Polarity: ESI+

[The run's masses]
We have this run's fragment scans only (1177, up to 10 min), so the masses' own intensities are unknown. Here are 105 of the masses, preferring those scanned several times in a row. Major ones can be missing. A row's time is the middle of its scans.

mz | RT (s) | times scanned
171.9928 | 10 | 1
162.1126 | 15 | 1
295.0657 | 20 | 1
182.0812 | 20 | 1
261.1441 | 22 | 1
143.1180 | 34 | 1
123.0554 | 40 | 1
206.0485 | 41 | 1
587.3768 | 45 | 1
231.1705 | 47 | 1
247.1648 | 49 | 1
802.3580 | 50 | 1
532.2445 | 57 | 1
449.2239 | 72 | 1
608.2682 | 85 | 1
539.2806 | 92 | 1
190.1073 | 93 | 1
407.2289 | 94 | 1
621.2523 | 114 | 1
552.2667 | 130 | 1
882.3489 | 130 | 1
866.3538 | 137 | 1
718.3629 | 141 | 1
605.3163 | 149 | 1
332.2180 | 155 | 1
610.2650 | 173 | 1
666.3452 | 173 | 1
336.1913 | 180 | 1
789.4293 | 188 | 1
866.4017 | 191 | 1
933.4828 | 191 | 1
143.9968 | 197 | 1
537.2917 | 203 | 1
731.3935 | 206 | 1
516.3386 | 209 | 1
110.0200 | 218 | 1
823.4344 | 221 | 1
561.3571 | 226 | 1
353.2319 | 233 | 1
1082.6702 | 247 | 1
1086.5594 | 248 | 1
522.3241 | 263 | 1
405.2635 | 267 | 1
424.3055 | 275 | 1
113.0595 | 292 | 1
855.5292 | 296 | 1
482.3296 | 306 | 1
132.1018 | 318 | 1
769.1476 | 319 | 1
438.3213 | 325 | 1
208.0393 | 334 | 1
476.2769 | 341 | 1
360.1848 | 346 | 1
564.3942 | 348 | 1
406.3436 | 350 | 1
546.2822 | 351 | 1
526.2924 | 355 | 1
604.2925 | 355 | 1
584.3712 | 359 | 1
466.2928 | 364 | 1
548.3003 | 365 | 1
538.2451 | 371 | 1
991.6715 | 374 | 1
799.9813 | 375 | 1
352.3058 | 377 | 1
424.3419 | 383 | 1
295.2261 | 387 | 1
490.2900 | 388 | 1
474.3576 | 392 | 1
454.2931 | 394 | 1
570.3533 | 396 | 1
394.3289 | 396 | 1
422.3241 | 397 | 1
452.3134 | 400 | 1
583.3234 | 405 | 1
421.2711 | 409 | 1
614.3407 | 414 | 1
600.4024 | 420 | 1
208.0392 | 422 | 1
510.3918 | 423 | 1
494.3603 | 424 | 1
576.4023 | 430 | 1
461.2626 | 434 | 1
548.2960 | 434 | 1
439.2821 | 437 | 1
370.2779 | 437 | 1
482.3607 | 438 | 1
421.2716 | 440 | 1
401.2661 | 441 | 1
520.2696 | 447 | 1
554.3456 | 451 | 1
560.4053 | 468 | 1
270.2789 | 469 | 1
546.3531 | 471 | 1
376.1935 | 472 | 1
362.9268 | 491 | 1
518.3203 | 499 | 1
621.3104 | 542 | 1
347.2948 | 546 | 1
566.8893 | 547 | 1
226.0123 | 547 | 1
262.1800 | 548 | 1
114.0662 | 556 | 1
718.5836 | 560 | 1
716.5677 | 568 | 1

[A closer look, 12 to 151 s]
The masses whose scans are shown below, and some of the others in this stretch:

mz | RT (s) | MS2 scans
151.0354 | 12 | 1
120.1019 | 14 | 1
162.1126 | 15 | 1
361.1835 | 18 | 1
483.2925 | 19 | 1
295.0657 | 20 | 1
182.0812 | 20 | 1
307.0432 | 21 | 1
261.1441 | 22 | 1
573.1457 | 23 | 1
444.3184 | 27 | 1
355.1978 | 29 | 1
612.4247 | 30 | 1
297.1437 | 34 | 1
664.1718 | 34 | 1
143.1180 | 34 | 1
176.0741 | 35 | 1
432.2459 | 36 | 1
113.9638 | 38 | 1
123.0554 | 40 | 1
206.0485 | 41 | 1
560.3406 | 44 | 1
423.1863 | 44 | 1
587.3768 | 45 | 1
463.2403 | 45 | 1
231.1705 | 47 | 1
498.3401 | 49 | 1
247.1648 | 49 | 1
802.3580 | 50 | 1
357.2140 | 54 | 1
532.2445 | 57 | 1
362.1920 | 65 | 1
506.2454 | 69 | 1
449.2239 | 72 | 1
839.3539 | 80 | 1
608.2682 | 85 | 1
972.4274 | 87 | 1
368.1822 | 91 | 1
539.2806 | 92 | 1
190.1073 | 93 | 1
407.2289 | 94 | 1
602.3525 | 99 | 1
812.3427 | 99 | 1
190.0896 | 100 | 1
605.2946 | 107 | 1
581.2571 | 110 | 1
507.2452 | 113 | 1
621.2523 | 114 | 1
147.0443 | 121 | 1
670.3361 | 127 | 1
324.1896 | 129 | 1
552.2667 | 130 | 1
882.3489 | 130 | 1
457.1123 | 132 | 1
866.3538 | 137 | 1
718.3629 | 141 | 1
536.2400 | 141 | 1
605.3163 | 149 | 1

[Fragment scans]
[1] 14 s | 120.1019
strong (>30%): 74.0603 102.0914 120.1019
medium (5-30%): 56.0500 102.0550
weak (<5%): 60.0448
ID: Ion formula C5H14NO2+; adduct and structure open.

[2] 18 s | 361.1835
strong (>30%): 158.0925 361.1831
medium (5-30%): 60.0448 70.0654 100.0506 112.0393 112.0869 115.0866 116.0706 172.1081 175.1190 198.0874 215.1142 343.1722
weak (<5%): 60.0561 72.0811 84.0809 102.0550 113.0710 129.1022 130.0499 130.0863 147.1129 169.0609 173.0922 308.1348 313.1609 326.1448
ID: C13H25N6O6+; most likely C13H24N6O6 as [M+H]+. No structure assigned.

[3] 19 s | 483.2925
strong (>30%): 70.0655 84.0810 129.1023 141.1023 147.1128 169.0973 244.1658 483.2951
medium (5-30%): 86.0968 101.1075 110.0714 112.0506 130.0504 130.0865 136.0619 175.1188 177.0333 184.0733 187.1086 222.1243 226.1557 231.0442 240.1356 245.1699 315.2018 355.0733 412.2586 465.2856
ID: C22H39N6O6+; most likely C22H38N6O6 as [M+H]+. No structure assigned.
Ranked candidates for C22H38N6O6 [M+H]+:
  CC(N)C(=O)N1CCCC1C(=O)NC(C)C(=O)N1CCCC1C(=O)NC(CCCCN)C(=O)O (in silico), p=0.22
  not listed, p=0.78

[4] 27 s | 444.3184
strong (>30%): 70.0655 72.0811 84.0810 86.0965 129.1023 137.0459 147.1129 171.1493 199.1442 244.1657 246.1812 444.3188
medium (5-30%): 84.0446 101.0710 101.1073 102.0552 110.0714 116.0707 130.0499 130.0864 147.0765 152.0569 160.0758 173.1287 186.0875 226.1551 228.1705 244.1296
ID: C21H42N5O5+; most likely C21H41N5O5 as [M+H]+. No structure assigned.
Ranked candidates for C21H41N5O5 [M+H]+:
  CC(C)C(N)C(=O)NC(C(=O)NC(C(=O)NC(CCCCN)C(=O)O)C(C)C)C(C)C (in silico), p=0.16
  not listed, p=0.84

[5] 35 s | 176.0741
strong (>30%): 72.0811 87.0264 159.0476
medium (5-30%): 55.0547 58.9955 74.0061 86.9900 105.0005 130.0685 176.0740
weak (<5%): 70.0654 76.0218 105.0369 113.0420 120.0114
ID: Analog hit: S-allyl-L-cysteine | C=CCSCC(N)C(=O)O | [M+H]+ | delta +14.0157 | +CH2. So [M+H]+ of C7H13NO2S. Treat the relationship as a lead only.

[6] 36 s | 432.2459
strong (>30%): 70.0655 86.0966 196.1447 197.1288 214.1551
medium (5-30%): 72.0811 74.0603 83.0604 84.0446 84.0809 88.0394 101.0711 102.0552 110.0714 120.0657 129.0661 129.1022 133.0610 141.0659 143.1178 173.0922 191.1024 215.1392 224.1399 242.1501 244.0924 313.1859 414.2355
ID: C18H34N5O7+; most likely C18H33N5O7 as [M+H]+. No structure assigned.
Ranked candidates for C18H33N5O7 [M+H]+:
  CC(C)CC(NC(=O)C(N)CCC(N)=O)C(=O)NC(C)C(=O)NC(C(=O)O)C(C)O (in silico), p=0.14
  CCC(C)C(NC(=O)C(N)CCC(N)=O)C(=O)NC(C)C(=O)NC(C(=O)O)C(C)O (in silico), p=0.04
  not listed, p=0.82

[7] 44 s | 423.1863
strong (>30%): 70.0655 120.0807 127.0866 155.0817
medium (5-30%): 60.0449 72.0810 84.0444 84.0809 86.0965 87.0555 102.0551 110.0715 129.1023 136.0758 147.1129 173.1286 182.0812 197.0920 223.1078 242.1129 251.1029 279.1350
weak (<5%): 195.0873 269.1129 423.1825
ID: C19H27N4O7+; most likely C19H26N4O7 as [M+H]+. No structure assigned.
Ranked candidates for C19H26N4O7 [M+H]+:
  NCC(=O)N1CCCC1C(=O)NC(CO)C(=O)NC(Cc1ccc(O)cc1)C(=O)O (in silico), p=0.13
  NCC(=O)N1CCCC1C(=O)NC(Cc1ccc(O)cc1)C(=O)NC(CO)C(=O)O (in silico), p=0.03
  O=C(CNC(=O)C1CCCN1)NC(CO)C(=O)NC(Cc1ccc(O)cc1)C(=O)O (in silico), p=0.03
  not listed, p=0.81

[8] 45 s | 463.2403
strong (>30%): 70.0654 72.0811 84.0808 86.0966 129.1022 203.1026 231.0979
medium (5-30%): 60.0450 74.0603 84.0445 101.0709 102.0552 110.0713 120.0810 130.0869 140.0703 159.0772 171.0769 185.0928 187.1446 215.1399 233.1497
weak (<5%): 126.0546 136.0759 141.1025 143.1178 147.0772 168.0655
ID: C19H35N4O9+; most likely C19H34N4O9 as [M+H]+. No structure assigned.
Ranked candidates for C19H34N4O9 [M+H]+:
  CC(C)CC(NC(=O)C(N)C(C)O)C(=O)NC(CCC(=O)O)C(=O)NC(C(=O)O)C(C)O (in silico), p=0.08
  CCC(C)C(NC(=O)C(N)C(C)O)C(=O)NC(CCC(=O)O)C(=O)NC(C(=O)O)C(C)O (in silico), p=0.06
  not listed, p=0.86

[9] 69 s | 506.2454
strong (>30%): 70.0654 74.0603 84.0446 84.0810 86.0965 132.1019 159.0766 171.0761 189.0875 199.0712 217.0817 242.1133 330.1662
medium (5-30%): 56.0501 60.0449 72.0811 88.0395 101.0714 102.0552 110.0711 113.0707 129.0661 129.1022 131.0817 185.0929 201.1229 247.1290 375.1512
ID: C20H36N5O10+; most likely C20H35N5O10 as [M+H]+. No structure assigned.

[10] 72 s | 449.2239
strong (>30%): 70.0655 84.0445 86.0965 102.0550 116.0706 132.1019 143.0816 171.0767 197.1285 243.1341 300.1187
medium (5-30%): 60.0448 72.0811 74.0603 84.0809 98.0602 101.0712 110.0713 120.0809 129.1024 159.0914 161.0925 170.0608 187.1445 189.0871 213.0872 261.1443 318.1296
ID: C18H33N4O9+; most likely C18H32N4O9 as [M+H]+. No structure assigned.
Ranked candidates for C18H32N4O9 [M+H]+:
  CC(C)CC(NC(=O)C(CCC(=O)O)NC(=O)C(NC(=O)C(N)CO)C(C)O)C(=O)O (in silico), p=0.12
  CCC(C)C(NC(=O)C(CCC(=O)O)NC(=O)C(NC(=O)C(N)CO)C(C)O)C(=O)O (in silico), p=0.03
  not listed, p=0.85

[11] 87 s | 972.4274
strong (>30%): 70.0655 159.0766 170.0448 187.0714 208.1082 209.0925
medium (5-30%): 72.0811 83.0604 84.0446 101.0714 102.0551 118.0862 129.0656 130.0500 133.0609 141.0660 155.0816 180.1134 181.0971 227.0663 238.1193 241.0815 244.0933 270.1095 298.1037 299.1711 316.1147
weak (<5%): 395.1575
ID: Small ions: 159.0766 C6H11N2O3+, 141.0660 C6H9N2O2+, 102.0551 C4H8NO2+, 84.0446 C4H6NO+, 70.0655 C4H8N+. Commonly read as 84.0446 (glutamate or glutamine fragment), 70.0655 (proline immonium), though other structures fit.

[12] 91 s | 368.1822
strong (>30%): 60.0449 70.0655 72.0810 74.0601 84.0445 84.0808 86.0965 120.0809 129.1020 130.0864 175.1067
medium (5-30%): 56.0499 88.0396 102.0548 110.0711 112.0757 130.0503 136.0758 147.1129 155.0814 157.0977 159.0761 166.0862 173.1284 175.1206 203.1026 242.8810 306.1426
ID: Tentatively Thr-Thr-Phe, CC(O)C(N)C(=O)NC(C(=O)NC(Cc1ccccc1)C(=O)O)C(C)O or a related isomer (C17H25N3O6, [M+H]+).

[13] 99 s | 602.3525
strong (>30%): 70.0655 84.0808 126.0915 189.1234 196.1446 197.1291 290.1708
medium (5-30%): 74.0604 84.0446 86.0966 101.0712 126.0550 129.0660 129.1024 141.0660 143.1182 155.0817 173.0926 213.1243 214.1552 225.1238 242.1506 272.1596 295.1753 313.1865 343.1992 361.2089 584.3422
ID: Precursor loses H2O to 584.3422. Small ions: 126.0915 C7H12NO+, 86.0966 C5H12N+, 84.0808 C5H10N+, 84.0446 C4H6NO+, 70.0655 C4H8N+. Commonly read as 86.0966 (leucine or isoleucine immonium), 84.0808 (lysine or pipecolate immonium), 84.0446 (glutamate or glutamine fragment), though other structures fit.

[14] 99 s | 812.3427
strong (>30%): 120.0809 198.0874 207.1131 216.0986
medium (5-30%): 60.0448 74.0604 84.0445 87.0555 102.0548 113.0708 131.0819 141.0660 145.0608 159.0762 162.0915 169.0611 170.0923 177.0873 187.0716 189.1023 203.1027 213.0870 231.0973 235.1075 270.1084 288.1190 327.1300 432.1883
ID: Small ions: 159.0762 C6H11N2O3+, 141.0660 C6H9N2O2+, 120.0809 C8H10N+, 102.0548 C4H8NO2+, 74.0604 C3H8NO+. Commonly read as 120.0809 (phenylalanine immonium), though other structures fit.

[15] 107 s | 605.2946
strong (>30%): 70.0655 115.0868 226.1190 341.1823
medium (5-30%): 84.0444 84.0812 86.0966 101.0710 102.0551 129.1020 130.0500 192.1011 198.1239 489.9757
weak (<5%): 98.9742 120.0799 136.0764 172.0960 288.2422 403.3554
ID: C28H41N6O9+; most likely C28H40N6O9 as [M+H]+. No structure assigned. Class: Polypeptides.
Ranked candidates for C28H40N6O9 [M+H]+:
  CC(O)C(N)C(=O)NC(Cc1ccc(O)cc1)C(=O)N1CCCC1C(=O)NC(CCC(N)=O)C(=O)N1CCCC1C(=O)O (in silico), p=0.08
  CC(O)C(NC(=O)C(N)Cc1ccc(O)cc1)C(=O)N1CCCC1C(=O)NC(CCC(N)=O)C(=O)N1CCCC1C(=O)O (in silico), p=0.04
  not listed, p=0.88

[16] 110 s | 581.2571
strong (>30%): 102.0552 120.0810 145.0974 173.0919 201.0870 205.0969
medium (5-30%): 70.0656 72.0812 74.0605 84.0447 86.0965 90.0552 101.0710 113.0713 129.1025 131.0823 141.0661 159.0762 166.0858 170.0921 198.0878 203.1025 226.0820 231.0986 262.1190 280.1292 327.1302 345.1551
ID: C25H37N6O10+; most likely C25H36N6O10 as [M+H]+. No structure assigned.

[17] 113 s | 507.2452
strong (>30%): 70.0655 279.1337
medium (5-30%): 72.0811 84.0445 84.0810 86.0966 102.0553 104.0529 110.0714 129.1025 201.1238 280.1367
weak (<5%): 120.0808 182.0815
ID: C24H35N4O8+; most likely C24H34N4O8 as [M+H]+. No structure assigned.

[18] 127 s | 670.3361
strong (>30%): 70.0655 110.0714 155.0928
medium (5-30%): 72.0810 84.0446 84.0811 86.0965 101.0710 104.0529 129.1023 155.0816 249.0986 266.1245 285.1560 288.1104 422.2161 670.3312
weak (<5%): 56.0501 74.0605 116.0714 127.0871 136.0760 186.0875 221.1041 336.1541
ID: C28H48N9O8S+; most likely C28H47N9O8S as [M+H]+. No structure assigned.
Ranked candidates for C28H47N9O8S [M+H]+:
  CSCCC(NC(=O)C(NC(=O)CNC(=O)C(CCC(N)=O)NC(=O)C(N)Cc1cnc[nH]1)C(C)C)C(=O)NC(C(=O)O)C(C)C (in silico), p=0.18
  not listed, p=0.82

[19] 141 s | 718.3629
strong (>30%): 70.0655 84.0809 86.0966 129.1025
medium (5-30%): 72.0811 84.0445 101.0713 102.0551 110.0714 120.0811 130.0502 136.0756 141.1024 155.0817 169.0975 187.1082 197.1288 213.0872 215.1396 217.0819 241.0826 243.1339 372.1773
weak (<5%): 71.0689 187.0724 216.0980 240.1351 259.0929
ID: Ion formula probably C30H52N7O13+.

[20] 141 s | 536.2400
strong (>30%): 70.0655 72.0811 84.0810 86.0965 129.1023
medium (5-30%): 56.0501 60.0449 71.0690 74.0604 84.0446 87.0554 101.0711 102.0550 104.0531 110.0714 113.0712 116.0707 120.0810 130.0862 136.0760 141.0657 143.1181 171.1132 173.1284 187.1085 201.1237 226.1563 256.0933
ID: C21H38N5O9S+; most likely C21H37N5O9S as [M+H]+. No structure assigned.
Ranked candidates for C21H37N5O9S [M+H]+:
  CCC(C)C(NC(=O)C(CC(=O)O)NC(=O)C(NC(=O)CN)C(C)O)C(=O)NC(CCSC)C(=O)O (in silico), p=0.16
  not listed, p=0.84

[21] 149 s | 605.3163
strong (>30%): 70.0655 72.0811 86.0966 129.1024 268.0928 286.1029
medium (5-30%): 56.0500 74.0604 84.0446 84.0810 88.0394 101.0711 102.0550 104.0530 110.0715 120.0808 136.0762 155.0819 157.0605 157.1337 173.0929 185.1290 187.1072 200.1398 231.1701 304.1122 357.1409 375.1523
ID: Small ions: 129.1024 C6H13N2O+, 86.0966 C5H12N+, 74.0604 C3H8NO+, 72.0811 C4H10N+, 70.0655 C4H8N+. Commonly read as 86.0966 (leucine or isoleucine immonium), 70.0655 (proline immonium), though other structures fit.

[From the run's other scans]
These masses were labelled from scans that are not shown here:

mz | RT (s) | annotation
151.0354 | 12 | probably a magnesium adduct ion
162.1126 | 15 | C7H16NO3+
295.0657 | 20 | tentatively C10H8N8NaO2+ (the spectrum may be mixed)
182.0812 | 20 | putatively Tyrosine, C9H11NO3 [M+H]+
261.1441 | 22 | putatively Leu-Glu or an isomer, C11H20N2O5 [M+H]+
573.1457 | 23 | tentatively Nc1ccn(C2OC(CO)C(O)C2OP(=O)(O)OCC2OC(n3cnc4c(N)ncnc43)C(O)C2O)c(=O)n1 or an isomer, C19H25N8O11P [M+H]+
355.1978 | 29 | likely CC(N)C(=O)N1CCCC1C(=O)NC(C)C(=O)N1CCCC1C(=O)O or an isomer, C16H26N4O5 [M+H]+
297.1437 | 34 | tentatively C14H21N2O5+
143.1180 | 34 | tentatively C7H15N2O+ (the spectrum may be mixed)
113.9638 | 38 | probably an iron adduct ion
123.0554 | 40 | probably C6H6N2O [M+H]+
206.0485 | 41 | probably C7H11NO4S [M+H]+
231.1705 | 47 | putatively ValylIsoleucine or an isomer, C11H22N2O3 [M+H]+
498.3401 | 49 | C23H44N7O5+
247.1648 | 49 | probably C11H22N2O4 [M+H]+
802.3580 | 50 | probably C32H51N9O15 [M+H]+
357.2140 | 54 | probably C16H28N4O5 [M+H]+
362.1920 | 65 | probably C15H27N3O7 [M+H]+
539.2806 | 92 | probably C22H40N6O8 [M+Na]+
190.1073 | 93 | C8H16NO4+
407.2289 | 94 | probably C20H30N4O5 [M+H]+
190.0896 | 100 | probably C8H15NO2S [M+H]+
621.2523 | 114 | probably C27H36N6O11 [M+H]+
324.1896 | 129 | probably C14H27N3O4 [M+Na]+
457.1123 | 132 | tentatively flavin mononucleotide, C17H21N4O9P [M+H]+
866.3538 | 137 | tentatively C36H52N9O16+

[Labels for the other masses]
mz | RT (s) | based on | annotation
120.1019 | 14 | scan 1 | C5H14NO2+
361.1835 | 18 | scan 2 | probably C13H24N6O6 [M+H]+
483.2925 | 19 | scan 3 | probably C22H38N6O6 [M+H]+
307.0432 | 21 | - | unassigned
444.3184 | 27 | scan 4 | probably C21H41N5O5 [M+H]+
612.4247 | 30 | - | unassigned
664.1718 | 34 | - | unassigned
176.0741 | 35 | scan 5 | probably C7H13NO2S [M+H]+
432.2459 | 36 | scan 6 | probably C18H33N5O7 [M+H]+
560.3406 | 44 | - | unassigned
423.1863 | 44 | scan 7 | probably C19H26N4O7 [M+H]+
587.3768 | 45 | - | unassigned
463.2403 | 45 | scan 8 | probably C19H34N4O9 [M+H]+
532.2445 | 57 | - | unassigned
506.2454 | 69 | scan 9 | probably C20H35N5O10 [M+H]+
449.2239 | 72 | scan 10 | probably C18H32N4O9 [M+H]+
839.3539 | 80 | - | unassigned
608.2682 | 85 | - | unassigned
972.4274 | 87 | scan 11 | unassigned
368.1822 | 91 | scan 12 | tentatively Thr-Thr-Phe or an isomer, C17H25N3O6 [M+H]+
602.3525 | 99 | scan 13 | unassigned
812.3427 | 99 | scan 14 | unassigned
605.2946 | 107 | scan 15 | probably C28H40N6O9 [M+H]+
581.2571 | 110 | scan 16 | probably C25H36N6O10 [M+H]+
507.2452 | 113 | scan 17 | probably C24H34N4O8 [M+H]+
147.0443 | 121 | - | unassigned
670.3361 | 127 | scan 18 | probably C28H47N9O8S [M+H]+
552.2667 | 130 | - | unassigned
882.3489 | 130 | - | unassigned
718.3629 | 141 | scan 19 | tentatively C30H52N7O13+
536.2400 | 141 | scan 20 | probably C21H37N5O9S [M+H]+
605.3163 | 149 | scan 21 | unassigned